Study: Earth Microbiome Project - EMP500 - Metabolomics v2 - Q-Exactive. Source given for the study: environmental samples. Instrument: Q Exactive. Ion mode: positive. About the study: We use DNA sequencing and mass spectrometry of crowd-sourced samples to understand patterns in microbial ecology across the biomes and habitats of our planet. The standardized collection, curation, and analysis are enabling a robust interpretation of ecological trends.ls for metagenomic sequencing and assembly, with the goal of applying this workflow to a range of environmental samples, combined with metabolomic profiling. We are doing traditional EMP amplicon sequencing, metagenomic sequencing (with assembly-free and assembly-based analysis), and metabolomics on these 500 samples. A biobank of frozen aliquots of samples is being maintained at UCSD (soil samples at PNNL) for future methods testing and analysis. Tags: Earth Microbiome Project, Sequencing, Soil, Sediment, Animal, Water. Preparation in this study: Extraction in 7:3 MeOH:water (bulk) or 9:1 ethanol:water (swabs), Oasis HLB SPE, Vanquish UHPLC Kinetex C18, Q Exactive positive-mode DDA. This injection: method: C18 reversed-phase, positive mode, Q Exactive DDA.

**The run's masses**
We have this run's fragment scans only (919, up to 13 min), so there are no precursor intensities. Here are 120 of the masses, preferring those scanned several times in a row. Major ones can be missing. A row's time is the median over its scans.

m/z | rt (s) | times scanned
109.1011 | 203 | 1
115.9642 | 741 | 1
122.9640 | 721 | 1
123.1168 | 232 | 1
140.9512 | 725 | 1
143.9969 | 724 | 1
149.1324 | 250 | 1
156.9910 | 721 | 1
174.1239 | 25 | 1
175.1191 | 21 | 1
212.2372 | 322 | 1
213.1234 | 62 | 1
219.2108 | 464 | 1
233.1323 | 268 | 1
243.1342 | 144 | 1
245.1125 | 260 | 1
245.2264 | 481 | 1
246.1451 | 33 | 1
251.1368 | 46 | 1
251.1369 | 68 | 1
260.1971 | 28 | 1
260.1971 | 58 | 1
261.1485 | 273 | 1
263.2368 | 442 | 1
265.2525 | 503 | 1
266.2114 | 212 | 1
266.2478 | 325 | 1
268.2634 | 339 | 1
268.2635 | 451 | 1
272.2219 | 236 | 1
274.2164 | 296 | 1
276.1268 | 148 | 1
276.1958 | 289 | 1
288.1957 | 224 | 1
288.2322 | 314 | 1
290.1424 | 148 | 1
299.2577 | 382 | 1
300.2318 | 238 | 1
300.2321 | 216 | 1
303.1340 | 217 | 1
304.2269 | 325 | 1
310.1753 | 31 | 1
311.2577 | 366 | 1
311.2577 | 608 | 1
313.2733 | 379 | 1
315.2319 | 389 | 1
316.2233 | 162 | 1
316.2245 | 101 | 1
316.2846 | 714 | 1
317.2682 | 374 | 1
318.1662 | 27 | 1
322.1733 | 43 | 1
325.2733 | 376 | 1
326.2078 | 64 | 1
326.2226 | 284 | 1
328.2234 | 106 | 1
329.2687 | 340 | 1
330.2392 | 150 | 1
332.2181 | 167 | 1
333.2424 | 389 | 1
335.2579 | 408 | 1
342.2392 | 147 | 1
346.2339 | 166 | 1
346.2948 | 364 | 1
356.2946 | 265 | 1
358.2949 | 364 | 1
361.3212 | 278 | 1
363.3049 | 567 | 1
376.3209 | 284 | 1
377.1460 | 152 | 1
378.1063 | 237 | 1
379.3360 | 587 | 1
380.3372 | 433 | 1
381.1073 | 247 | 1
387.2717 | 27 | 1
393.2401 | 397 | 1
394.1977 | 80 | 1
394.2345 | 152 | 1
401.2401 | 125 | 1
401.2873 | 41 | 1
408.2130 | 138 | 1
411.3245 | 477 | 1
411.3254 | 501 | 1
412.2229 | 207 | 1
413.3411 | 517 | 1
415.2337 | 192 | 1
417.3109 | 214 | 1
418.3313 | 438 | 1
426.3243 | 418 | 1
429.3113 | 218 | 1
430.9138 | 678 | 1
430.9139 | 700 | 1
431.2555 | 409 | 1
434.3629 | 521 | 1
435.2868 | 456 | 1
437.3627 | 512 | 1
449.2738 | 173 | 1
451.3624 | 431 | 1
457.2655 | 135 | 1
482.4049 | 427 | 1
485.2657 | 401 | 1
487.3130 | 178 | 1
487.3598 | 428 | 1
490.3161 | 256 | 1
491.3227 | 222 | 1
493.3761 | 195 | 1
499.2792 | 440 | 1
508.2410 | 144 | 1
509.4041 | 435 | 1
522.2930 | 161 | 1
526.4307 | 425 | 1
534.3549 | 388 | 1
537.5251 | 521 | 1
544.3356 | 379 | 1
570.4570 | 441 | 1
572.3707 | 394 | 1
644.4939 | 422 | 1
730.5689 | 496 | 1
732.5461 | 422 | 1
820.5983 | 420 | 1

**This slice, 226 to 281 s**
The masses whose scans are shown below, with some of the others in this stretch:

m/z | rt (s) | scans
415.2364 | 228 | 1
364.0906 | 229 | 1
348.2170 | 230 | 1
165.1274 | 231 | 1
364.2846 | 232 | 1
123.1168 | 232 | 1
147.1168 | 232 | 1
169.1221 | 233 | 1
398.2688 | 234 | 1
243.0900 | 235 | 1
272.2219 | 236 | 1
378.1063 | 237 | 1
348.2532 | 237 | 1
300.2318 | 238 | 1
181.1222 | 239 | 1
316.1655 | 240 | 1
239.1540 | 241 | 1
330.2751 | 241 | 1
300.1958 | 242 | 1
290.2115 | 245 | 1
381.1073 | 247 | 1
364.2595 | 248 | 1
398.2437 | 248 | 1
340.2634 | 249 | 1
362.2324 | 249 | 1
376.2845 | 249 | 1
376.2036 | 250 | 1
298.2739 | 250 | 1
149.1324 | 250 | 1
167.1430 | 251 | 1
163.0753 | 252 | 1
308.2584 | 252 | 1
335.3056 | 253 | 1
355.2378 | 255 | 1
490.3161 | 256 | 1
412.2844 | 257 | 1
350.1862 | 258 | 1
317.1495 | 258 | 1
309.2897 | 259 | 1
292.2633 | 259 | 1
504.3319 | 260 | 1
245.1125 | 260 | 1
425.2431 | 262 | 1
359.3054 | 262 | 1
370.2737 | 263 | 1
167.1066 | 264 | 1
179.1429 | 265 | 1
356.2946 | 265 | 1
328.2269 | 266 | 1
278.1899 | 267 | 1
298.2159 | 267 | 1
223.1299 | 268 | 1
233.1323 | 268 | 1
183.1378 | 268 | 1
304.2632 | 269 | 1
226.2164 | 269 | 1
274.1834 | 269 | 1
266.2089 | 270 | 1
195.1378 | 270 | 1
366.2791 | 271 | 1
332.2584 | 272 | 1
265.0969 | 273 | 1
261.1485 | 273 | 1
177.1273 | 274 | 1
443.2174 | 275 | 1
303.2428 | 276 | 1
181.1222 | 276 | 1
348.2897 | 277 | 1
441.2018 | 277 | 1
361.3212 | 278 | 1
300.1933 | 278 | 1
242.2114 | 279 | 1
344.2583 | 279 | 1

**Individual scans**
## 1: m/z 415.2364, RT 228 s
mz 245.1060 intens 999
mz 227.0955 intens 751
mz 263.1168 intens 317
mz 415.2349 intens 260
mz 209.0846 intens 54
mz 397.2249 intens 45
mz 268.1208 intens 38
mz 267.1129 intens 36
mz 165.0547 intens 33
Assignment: Tentative formulas, best first: C19H35N4O4S+, score 0.17. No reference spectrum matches.

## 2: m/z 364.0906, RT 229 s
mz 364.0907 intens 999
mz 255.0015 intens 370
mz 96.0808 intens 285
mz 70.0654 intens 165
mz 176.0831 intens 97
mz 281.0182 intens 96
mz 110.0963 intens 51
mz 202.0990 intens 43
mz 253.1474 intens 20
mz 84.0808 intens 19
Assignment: Tentative formulas, best first: C12H19N3O8P+, score 0.52; C18H23BrNO2+, score 0.36; C17H15N3NaO5+, score 0.09. The first would be C12H18N3O8P as [M+H]+. Assuming C12H19N3O8P+: fragment formulas: 281.0182 C7H10N2O8P+, 255.0015 C5H8N2O8P+, 110.0963 C7H12N+, 96.0808 C6H10N+, 84.0808 C5H10N+, 70.0654 C4H8N+. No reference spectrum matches.

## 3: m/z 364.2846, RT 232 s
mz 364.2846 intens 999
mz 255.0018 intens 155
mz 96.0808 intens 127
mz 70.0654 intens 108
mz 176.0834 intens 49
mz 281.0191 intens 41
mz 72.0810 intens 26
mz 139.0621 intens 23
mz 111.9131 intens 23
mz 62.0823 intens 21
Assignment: Small ions: 96.0808 C6H10N+, 72.0810 C4H10N+, 70.0654 C4H8N+. No formula scored well. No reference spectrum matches.

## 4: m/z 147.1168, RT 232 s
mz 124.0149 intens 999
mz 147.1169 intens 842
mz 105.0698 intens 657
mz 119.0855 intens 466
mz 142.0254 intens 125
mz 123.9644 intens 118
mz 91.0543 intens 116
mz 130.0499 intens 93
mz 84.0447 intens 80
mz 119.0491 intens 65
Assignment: The ion is C11H15+. This scan alone may not settle the call.

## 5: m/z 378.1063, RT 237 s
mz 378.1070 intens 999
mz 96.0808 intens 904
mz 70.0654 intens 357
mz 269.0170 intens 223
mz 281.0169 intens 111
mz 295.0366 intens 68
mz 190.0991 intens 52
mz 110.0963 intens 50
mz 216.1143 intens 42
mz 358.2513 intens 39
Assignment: Tentative formulas, best first: C13H21N3O8P+, score 0.81; C18H17N3NaO5+, score 0.10. The first would be C13H20N3O8P as [M+H]+. Assuming C13H21N3O8P+: fragment formulas: 281.0169 C7H10N2O8P+, 269.0170 C6H10N2O8P+, 110.0963 C7H12N+, 96.0808 C6H10N+, 70.0654 C4H8N+. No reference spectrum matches.

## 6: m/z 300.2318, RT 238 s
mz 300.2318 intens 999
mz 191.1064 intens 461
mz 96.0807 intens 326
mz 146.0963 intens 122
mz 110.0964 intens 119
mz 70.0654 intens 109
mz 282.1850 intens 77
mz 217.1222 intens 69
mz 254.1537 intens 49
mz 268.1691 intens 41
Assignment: Small ions: 146.0963 C10H12N+, 110.0964 C7H12N+, 96.0807 C6H10N+, 70.0654 C4H8N+. No formula scored well. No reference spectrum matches.

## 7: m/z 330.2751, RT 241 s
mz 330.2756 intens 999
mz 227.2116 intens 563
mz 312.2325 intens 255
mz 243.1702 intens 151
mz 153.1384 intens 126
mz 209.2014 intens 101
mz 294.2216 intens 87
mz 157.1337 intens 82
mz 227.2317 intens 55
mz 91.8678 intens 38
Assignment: Small ions: 157.1337 C8H17N2O+, 153.1384 C9H17N2+. No formula scored well. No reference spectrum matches.

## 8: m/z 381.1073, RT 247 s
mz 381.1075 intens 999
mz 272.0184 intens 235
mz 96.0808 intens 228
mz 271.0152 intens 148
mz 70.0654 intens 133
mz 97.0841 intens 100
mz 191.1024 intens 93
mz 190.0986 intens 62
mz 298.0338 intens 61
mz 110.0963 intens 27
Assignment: Small ions: 110.0963 C7H12N+, 96.0808 C6H10N+, 70.0654 C4H8N+. Tentative formulas, best first: C12H21N4O8S+, score 0.43. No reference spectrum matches.

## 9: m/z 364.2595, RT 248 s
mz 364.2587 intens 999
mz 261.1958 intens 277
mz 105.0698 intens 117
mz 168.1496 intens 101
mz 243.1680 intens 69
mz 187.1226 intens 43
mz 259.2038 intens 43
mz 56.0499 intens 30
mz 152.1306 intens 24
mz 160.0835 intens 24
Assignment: Tentative formulas, best first: C20H34N3O3+, score 0.82. The first would be C20H33N3O3 as [M+H]+. Assuming C20H34N3O3+: fragments: 261.1958 C16H25N2O+, 187.1226 C12H15N2+, 168.1496 C9H18N3+, 105.0698 C8H9+, 56.0499 C3H6N+. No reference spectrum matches.

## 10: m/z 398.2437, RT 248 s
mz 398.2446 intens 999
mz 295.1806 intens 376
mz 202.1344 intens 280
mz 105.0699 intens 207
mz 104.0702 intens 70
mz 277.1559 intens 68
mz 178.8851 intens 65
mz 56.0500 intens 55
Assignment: Ion formula probably C23H32N3O3+. (p = 0.53).
Assigned peaks: 56.0500 C3H6N+; 104.0702 C4H10NO2+; 105.0699 C8H9+; 202.1344 C12H16N3+ (loss of C11H16O3); 277.1559 C15H21N2O3+ (loss of C8H11N); 295.1806 C19H23N2O+ (loss of C4H9NO2); 398.2446 precursor

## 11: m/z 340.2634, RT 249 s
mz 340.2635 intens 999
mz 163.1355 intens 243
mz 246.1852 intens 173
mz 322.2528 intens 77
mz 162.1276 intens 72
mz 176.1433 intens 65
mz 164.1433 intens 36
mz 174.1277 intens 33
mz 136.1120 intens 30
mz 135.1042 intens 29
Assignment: C23H34NO+; most likely C23H33NO as [M+H]+. No structure assigned. (p = 0.78).
Assigned peaks: 135.1042 C9H13N+•; 136.1120 C9H14N+; 162.1276 C11H16N+ (loss of C12H18O); 163.1355 C11H17N+•; 164.1433 C11H18N+ (loss of C12H16O); 174.1277 C12H16N+ (loss of C11H18O); 176.1433 C12H18N+ (loss of C11H16O); 246.1852 C16H24NO+ (loss of C7H10); 322.2528 C23H32N+ (loss of H2O); 340.2635 precursor

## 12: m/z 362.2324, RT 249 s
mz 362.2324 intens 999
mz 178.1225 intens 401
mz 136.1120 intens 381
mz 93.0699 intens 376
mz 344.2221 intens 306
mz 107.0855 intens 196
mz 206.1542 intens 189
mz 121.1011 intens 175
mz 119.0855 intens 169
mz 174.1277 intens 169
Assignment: C21H32NO4+; most likely C21H31NO4 as [M+H]+. No structure assigned. (p = 0.83).
Assigned peaks: 93.0699 C7H9+; 107.0855 C8H11+; 119.0855 C9H11+; 121.1011 C9H13+; 136.1120 C9H14N+; 174.1277 C12H16N+ (loss of C9H16O4); 178.1225 C11H16NO+ (loss of C10H16O3); 206.1542 C13H20NO+ (loss of C8H12O3); 344.2221 C21H30NO3+ (loss of H2O); 362.2324 precursor

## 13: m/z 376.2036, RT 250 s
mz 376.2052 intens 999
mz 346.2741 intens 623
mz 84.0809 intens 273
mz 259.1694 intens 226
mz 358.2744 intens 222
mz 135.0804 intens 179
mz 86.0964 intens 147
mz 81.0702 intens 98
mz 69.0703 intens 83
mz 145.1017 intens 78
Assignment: Small ions: 145.1017 C11H13+, 135.0804 C9H11O+, 86.0964 C5H12N+, 84.0809 C5H10N+, 81.0702 C6H9+, 69.0703 C5H9+. No formula scored well. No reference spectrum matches.

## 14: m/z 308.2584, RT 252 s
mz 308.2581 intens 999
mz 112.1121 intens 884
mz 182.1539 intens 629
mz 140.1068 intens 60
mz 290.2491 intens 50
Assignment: The ion is C19H34NO2+. (p = 1.00).
Assigned peaks: 112.1121 C7H14N+ (loss of C12H20O2); 140.1068 C8H14NO+ (loss of C11H20O); 182.1539 C11H20NO+ (loss of C8H14O); 290.2491 C19H32NO+ (loss of H2O); 308.2581 precursor

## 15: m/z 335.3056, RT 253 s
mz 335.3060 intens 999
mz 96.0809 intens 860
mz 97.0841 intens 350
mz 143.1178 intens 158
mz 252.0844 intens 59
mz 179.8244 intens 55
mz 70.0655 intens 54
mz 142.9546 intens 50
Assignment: Small ions: 143.1178 C7H15N2O+, 96.0809 C6H10N+, 70.0655 C4H8N+. No formula scored well. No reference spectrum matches.

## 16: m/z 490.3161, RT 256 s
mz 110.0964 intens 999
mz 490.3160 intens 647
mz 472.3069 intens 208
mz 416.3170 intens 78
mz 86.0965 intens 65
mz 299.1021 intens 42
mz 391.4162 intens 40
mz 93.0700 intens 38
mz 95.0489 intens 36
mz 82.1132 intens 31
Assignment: The ion is C28H44NO6+. (p = 1.00).
Assigned peaks: 86.0965 C5H12N+; 110.0964 C7H12N+; 416.3170 C26H42NO3+ (loss of C2H2O3); 472.3069 C28H42NO5+ (loss of H2O); 490.3160 precursor

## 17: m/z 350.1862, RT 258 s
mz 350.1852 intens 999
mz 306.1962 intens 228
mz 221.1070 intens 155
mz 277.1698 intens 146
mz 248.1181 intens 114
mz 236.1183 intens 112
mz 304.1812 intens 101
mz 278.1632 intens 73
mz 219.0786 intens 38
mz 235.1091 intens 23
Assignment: C21H24N3O2+; most likely C21H23N3O2 as [M+H]+. No structure assigned. (p = 0.71).
Assigned peaks: 219.0786 C14H9N3+•; 221.1070 C15H13N2+ (loss of C6H11NO2); 236.1183 C15H14N3+ (loss of C6H10O2); 248.1181 C16H14N3+ (loss of C5H10O2); 277.1698 C19H21N2+ (loss of C2H3NO2); 304.1812 C20H22N3+ (loss of CH2O2); 306.1962 C20H24N3+ (loss of CO2); 350.1852 precursor

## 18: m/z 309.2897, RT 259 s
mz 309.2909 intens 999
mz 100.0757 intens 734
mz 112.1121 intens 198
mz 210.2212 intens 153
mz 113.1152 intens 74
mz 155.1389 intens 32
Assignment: C19H37N2O+; most likely C19H36N2O as [M+H]+. No structure assigned. (p = 0.72).
Assigned peaks: 100.0757 C5H10NO+; 112.1121 C7H14N+ (loss of C12H23NO); 210.2212 C14H28N+ (loss of C5H9NO); 309.2909 precursor

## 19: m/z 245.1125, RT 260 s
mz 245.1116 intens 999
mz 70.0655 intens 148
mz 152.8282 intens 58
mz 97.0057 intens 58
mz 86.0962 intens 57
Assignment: Tentatively CC(C)(C)C(N)c1nc(-c2ncn[nH]2)no1 (C9H14N6O, [M+Na]+). (p = 0.69).
Assigned peaks: 70.0655 C4H8N+ (loss of C5H6N5NaO); 86.0962 C5H12N+ (loss of C4H2N5NaO); 245.1116 precursor
Candidates for C9H14N6O [M+Na]+, with the chance of each: 0.69 CC(C)(C)C(N)c1nc(-c2ncn[nH]2)no1; 0.31 other

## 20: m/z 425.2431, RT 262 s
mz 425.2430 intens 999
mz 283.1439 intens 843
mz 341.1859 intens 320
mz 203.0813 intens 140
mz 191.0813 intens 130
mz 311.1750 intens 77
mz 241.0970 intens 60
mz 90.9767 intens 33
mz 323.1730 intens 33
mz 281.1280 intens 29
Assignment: C25H33N2O4+; most likely C25H32N2O4 as [M+H]+. No structure assigned. (p = 0.95).
Assigned peaks: 191.0813 C10H11N2O2+; 203.0813 C11H11N2O2+; 241.0970 C14H13N2O2+ (loss of C11H20O2); 283.1439 C17H19N2O2+ (loss of C8H14O2); 311.1750 C19H23N2O2+ (loss of C6H10O2); 341.1859 C20H25N2O3+ (loss of C5H8O); 425.2430 precursor

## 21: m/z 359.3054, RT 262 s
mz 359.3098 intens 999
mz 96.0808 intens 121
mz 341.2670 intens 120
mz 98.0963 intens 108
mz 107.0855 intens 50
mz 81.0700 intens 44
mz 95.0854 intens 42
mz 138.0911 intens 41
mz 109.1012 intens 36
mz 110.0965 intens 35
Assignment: Small ions: 110.0965 C7H12N+, 109.1012 C8H13+, 107.0855 C8H11+, 98.0963 C6H12N+, 96.0808 C6H10N+, 95.0854 C7H11+, 81.0700 C6H9+. No formula scored well. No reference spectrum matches.

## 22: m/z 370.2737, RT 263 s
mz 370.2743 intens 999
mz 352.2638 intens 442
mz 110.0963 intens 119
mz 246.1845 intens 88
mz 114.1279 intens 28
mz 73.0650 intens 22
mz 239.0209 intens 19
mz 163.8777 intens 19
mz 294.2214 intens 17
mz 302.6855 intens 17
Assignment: The ion is C24H36NO2+. (p = 1.00).
Assigned peaks: 73.0650 C4H9O+; 110.0963 C7H12N+; 114.1279 C7H16N+; 246.1845 C16H24NO+ (loss of C8H12O); 352.2638 C24H34NO+ (loss of H2O); 370.2743 precursor

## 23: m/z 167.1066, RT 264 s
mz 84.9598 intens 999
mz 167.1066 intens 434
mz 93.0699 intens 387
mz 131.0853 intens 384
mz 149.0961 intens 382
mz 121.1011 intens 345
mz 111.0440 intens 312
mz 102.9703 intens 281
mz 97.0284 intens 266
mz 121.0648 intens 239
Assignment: The ion is C10H15O2+. (p = 1.00).
Assigned peaks: 93.0699 C7H9+ (loss of C3H6O2); 97.0284 C5H5O2+ (loss of C5H10); 111.0440 C6H7O2+ (loss of C4H8); 121.0648 C8H9O+ (loss of C2H6O); 121.1011 C9H13+ (loss of CH2O2); 131.0853 C10H11+ (loss of 2 H2O); 149.0961 C10H13O+ (loss of H2O); 167.1066 precursor

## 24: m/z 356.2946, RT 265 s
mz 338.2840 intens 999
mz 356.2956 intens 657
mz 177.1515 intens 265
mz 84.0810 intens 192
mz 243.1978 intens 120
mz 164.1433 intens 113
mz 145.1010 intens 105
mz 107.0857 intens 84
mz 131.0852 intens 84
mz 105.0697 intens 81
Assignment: The ion is C24H38NO+. (p = 1.00).
Assigned peaks: 84.0810 C5H10N+; 105.0697 C8H9+; 107.0857 C8H11+; 131.0852 C10H11+; 145.1010 C11H13+; 164.1433 C11H18N+ (loss of C13H20O); 177.1515 C12H19N+•; 243.1978 C17H25N+•; 338.2840 C24H36N+ (loss of H2O); 356.2956 precursor
Candidates for C24H37NO [M+H]+, with the chance of each: 0.11 CC12CCC(N3CCCCC3)=CC1=CCC1C2CCC2(C)C(O)CCC12; 0.09 CC12CCC(N3CCCC3)=CC1=CCC1C2CCC2(C)C1CCC2(C)O; 0.05 CC1C=C2CC(O)CCC2(C)C2CCC3(C)C(N4CCCC4)=CCC3C12; 0.75 other

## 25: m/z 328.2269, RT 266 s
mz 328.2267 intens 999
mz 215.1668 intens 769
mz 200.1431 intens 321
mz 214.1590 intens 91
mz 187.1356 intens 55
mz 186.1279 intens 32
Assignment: The ion is C21H30NO2+. (p = 0.99).
Assigned peaks: 186.1279 C13H16N+ (loss of C8H14O2); 200.1431 C14H18N+ (loss of C7H12O2); 214.1590 C15H20N+ (loss of C6H10O2); 215.1668 C15H21N+•; 328.2267 precursor

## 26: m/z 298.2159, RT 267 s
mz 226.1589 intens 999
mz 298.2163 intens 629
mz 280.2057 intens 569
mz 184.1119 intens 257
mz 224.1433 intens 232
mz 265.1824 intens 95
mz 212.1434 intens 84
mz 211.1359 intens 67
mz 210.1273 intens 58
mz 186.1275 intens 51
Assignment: The ion is C20H28NO+. (p = 0.97).
Assigned peaks: 184.1119 C13H14N+ (loss of C7H14O); 186.1275 C13H16N+ (loss of C7H12O); 210.1273 C15H16N+ (loss of C5H12O); 212.1434 C15H18N+ (loss of C5H10O); 224.1433 C16H18N+ (loss of C4H10O); 226.1589 C16H20N+ (loss of C4H8O); 280.2057 C20H26N+ (loss of H2O); 298.2163 precursor

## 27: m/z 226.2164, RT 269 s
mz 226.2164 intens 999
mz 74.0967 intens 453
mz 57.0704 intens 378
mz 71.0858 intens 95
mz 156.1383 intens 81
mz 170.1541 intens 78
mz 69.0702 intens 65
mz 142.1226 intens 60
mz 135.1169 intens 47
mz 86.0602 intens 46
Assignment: Tentatively the lipid FA 10:1 amide of isobutylamine (C14H27NO, [M+H]+). (p = 0.69).
Assigned peaks: 57.0704 C4H9+ (loss of C10H19NO); 69.0702 C5H9+ (loss of C9H19NO); 71.0858 C5H11+ (loss of C9H17NO); 74.0967 C4H12N+ (loss of C10H16O); 86.0602 C4H8NO+ (loss of C10H20); 142.1226 C8H16NO+ (loss of C6H12); 156.1383 C9H18NO+ (loss of C5H10); 170.1541 C10H20NO+ (loss of C4H8); 226.2164 precursor

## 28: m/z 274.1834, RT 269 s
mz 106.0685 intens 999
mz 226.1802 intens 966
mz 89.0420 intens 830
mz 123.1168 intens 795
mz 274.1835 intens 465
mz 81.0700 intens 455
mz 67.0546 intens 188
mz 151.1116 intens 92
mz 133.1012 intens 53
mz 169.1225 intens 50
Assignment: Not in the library, but it fragments like a known compound (CSCCCNC(=O)CCCCCCCCCO) offset by -2.0157 = -H2. (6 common, 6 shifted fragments) So [M+H]+ of C14H27NO2S. The scaffold is a hypothesis.
Assigned peaks: 67.0546 C5H7+; 81.0700 C6H9+ (loss of C8H19NO2S); 89.0420 C4H9S+ (loss of C10H19NO2); 106.0685 C4H12NS+ (loss of C10H16O2); 133.1012 C10H13+; 151.1116 C10H15O+; 169.1225 C10H17O2+ (loss of C4H11NS); 226.1802 C13H24NO2+ (loss of CH4S); 274.1835 precursor

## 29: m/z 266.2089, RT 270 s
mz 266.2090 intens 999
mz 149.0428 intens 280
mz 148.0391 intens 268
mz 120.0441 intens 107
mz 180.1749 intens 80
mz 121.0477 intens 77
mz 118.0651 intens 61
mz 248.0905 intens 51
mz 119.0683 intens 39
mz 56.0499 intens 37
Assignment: The ion is C14H29NNaO2+. Another ion of the same compound would help confirm this.

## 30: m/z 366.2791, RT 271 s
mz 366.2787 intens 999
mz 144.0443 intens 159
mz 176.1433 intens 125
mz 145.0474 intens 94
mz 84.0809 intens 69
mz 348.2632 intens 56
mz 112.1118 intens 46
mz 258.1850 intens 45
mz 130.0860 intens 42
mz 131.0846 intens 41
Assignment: Ion formula probably C25H36NO+. (p = 0.75).
Assigned peaks: 84.0809 C5H10N+; 112.1118 C7H14N+; 131.0846 C10H11+; 144.0443 C9H6NO+; 176.1433 C12H18N+ (loss of C13H18O); 258.1850 C17H24NO+ (loss of C8H12); 366.2787 precursor

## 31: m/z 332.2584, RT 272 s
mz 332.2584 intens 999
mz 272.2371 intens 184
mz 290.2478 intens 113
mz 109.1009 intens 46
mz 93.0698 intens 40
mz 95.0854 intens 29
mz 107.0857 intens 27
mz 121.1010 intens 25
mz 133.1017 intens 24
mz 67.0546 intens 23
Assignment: The ion is C21H34NO2+. (p = 0.99).
Assigned peaks: 67.0546 C5H7+; 93.0698 C7H9+; 95.0854 C7H11+; 107.0857 C8H11+; 109.1009 C8H13+; 121.1010 C9H13+; 133.1017 C10H13+ (loss of C11H21NO2); 272.2371 C19H30N+ (loss of C2H4O2); 290.2478 C19H32NO+ (loss of C2H2O); 332.2584 precursor

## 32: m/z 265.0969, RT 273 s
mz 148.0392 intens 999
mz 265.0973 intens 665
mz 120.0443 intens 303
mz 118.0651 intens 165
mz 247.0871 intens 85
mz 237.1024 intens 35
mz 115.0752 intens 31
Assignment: C16H13N2O2+; most likely C16H12N2O2 as [M+H]+. No structure assigned. (p = 0.96).
Assigned peaks: 118.0651 C8H8N+ (loss of C8H5NO2); 120.0443 C7H6NO+ (loss of C9H7NO); 148.0392 C8H6NO2+ (loss of C8H7N); 247.0871 C16H11N2O+ (loss of H2O); 265.0973 precursor
Candidates for C16H12N2O2 [M+H]+, with the chance of each: 0.45 O=C1Nc2ccccc2C(=O)N2c3ccccc3CC12; 0.04 2-hydroxy-2-(1H-indol-3-yl)-1H-indol-3-one, O=C1c2ccccc2NC1(O)c1c[nH]c2ccccc12; 0.51 other

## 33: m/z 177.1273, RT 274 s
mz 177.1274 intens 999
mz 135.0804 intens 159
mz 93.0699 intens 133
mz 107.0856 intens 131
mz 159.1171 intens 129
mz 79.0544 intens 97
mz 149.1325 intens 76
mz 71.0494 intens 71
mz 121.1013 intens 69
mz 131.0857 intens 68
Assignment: The ion is C12H17O+. (p = 1.00).
Assigned peaks: 71.0494 C4H7O+ (loss of C8H10); 79.0544 C6H7+ (loss of C6H10O); 93.0699 C7H9+ (loss of C5H8O); 107.0856 C8H11+ (loss of C4H6O); 121.1013 C9H13+ (loss of C3H4O); 131.0857 C10H11+ (loss of C2H6O); 135.0804 C9H11O+ (loss of C3H6); 149.1325 C11H17+ (loss of CO); 159.1171 C12H15+ (loss of H2O); 177.1274 precursor

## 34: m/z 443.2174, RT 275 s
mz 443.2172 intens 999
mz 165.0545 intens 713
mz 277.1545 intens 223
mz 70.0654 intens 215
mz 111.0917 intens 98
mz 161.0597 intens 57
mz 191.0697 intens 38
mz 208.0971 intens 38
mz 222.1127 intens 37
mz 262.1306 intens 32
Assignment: The ion is C24H31N2O6+. (p = 0.99). Class: Benzodioxoles.
Assigned peaks: 70.0654 C4H8N+; 111.0917 C6H11N2+; 161.0597 C10H9O2+; 165.0545 C9H9O3+; 191.0697 C11H11O3+; 208.0971 C11H14NO3+; 222.1127 C12H16NO3+; 277.1545 C15H21N2O3+ (loss of C9H10O3); 443.2172 precursor

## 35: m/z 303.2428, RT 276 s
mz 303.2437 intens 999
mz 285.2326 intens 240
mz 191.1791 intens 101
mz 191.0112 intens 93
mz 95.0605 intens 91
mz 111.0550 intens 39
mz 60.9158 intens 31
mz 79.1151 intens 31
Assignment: Ion formula probably C19H31N2O+. (p = 0.80).
Assigned peaks: 95.0605 C5H7N2+; 111.0550 C5H7N2O+ (loss of C14H24); 191.1791 C14H23+ (loss of C5H8N2O); 285.2326 C19H29N2+ (loss of H2O); 303.2437 precursor
Candidates for C19H30N2O [M+H]+, with the chance of each: 0.11 2-methyl-N-pyridin-2-ylcyclododecane-1-carboxamide, CC1CCCCCCCCCCC1C(=O)Nc1ccccn1; 0.05 [6-(decylamino)-1H-indol-4-yl]methanol, CCCCCCCCCCNc1cc(CO)c2cc[nH]c2c1; 0.04 CCCCN1CCc2c(C)cc(C)c(NC(=O)C(C)(C)C)c21; 0.04 3-methyl-N-pyridin-2-ylcyclododecane-1-carboxamide, CC1CCCCCCCCCC(C(=O)Nc2ccccn2)C1; 0.03 Cc1cc(C)c(NC(=O)C(C)(C)C)c2c1CCN2CC(C)C; 0.73 other

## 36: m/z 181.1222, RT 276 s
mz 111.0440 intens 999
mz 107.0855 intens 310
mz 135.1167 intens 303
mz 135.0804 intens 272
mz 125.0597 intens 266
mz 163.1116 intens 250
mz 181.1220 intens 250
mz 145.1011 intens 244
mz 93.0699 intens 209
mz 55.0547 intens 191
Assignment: C11H17O2+; most likely C11H16O2 as [M+H]+. No structure assigned. (p = 0.85).
Assigned peaks: 55.0547 C4H7+ (loss of C7H10O2); 93.0699 C7H9+ (loss of C4H8O2); 107.0855 C8H11+ (loss of C3H6O2); 111.0440 C6H7O2+ (loss of C5H10); 125.0597 C7H9O2+ (loss of C4H8); 135.0804 C9H11O+ (loss of C2H6O); 135.1167 C10H15+ (loss of CH2O2); 145.1011 C11H13+ (loss of 2 H2O); 163.1116 C11H15O+ (loss of H2O); 181.1220 precursor

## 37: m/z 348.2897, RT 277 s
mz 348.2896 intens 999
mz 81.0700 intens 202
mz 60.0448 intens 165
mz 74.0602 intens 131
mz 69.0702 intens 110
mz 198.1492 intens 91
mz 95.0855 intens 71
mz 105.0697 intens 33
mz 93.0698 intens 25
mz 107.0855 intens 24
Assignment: The ion is C22H38NO2+. (p = 1.00).
Assigned peaks: 60.0448 C2H6NO+; 69.0702 C5H9+; 74.0602 C3H8NO+; 81.0700 C6H9+; 93.0698 C7H9+; 95.0855 C7H11+; 105.0697 C8H9+; 107.0855 C8H11+; 198.1492 C11H20NO2+ (loss of C11H18); 348.2896 precursor

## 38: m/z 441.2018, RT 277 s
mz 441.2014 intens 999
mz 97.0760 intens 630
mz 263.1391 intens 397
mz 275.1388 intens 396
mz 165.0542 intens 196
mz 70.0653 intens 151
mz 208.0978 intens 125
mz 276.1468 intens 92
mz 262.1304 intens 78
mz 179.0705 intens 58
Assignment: Ion formula probably C24H29N2O6+. (p = 0.54).
Assigned peaks: 70.0653 C4H8N+; 97.0760 C5H9N2+; 165.0542 C9H9O3+; 179.0705 C10H11O3+; 208.0978 C11H14NO3+; 262.1304 C14H18N2O3+•; 263.1391 C14H19N2O3+ (loss of C10H10O3); 275.1388 C15H19N2O3+ (loss of C9H10O3); 276.1468 C15H20N2O3+•; 441.2014 precursor

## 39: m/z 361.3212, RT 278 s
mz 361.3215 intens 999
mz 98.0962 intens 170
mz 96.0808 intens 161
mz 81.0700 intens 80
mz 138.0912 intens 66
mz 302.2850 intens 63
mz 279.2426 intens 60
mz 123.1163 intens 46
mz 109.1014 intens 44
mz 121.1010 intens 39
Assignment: The ion is C23H41N2O+. (p = 0.91).
Assigned peaks: 81.0700 C6H9+; 96.0808 C6H10N+; 98.0962 C6H12N+; 109.1014 C8H13+; 121.1010 C9H13+; 123.1163 C9H15+; 138.0912 C8H12NO+; 279.2426 C17H31N2O+ (loss of C6H10); 302.2850 C21H36N+ (loss of C2H5NO); 361.3215 precursor

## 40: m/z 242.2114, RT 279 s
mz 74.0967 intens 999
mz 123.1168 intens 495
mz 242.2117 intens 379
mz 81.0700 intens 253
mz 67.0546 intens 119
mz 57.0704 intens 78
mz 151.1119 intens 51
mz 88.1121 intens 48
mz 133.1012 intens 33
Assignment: C14H28NO2+; most likely C14H27NO2 as [M+H]+. No structure assigned. (p = 0.88).
Assigned peaks: 57.0704 C4H9+ (loss of C10H19NO2); 67.0546 C5H7+ (loss of C9H21NO2); 74.0967 C4H12N+ (loss of C10H16O2); 81.0700 C6H9+ (loss of C8H19NO2); 88.1121 C5H14N+ (loss of C9H14O2); 123.1168 C9H15+ (loss of C5H13NO2); 242.2117 precursor

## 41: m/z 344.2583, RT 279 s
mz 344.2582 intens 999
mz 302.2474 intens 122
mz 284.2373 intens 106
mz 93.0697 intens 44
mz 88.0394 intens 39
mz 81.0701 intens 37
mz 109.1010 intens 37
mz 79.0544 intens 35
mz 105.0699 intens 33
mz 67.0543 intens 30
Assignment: The ion is C22H34NO2+. (p = 0.99).
Assigned peaks: 67.0543 C5H7+; 79.0544 C6H7+; 81.0701 C6H9+; 88.0394 C3H6NO2+; 93.0697 C7H9+; 105.0699 C8H9+; 109.1010 C8H13+; 284.2373 C20H30N+ (loss of C2H4O2); 302.2474 C20H32NO+ (loss of C2H2O); 344.2582 precursor

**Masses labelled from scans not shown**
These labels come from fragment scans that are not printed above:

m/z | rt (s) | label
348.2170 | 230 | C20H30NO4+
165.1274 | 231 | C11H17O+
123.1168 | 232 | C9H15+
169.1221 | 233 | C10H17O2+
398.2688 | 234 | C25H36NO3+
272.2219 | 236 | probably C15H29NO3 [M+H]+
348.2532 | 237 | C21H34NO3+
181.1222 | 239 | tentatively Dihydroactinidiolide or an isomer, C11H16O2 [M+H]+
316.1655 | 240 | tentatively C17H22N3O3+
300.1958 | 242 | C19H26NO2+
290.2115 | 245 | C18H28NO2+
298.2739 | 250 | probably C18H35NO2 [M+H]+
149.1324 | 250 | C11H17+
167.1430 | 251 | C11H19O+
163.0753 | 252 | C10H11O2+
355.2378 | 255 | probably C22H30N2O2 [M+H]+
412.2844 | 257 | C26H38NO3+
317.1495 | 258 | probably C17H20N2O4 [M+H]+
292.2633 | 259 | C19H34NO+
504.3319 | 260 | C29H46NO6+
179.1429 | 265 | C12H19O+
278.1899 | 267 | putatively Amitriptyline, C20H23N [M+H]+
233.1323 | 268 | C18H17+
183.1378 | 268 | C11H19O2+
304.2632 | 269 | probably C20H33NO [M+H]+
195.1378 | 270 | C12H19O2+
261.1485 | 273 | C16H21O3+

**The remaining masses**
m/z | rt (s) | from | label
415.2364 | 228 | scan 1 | not assigned
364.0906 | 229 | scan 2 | not assigned
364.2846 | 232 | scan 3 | not assigned
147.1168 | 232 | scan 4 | probably C11H15+
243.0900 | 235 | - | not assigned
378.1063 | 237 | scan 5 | not assigned
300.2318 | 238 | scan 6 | not assigned
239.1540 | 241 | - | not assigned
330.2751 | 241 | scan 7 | not assigned
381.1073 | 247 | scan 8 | not assigned
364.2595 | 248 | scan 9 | not assigned
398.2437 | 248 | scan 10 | tentatively C23H32N3O3+
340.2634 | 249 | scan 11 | probably C23H33NO [M+H]+
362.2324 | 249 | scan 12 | probably C21H31NO4 [M+H]+
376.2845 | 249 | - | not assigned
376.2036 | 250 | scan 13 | not assigned
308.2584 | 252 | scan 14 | C19H34NO2+
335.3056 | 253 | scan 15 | not assigned
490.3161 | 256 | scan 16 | C28H44NO6+
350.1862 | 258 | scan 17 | probably C21H23N3O2 [M+H]+
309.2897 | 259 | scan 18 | probably C19H36N2O [M+H]+
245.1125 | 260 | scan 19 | tentatively CC(C)(C)C(N)c1nc(-c2ncn[nH]2)no1, C9H14N6O [M+Na]+
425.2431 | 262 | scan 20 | probably C25H32N2O4 [M+H]+
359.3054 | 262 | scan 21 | not assigned
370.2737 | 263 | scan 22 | C24H36NO2+
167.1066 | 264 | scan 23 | C10H15O2+
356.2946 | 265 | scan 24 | C24H38NO+
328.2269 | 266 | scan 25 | C21H30NO2+
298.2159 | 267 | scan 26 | C20H28NO+
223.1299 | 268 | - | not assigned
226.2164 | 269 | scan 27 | tentatively FA 10:1 amide of isobutylamine, C14H27NO [M+H]+
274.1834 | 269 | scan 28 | probably C14H27NO2S [M+H]+
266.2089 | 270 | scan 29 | probably C14H29NNaO2+
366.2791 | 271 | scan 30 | tentatively C25H36NO+
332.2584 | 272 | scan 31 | C21H34NO2+
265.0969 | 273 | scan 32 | probably C16H12N2O2 [M+H]+
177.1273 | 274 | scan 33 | C12H17O+
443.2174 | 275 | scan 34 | C24H31N2O6+
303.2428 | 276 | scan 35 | tentatively C19H31N2O+
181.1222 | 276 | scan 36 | probably C11H16O2 [M+H]+
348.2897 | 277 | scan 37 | C22H38NO2+
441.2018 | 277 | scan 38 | tentatively C24H29N2O6+
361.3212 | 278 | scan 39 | C23H41N2O+
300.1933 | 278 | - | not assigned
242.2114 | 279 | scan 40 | probably C14H27NO2 [M+H]+
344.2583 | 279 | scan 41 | C22H34NO2+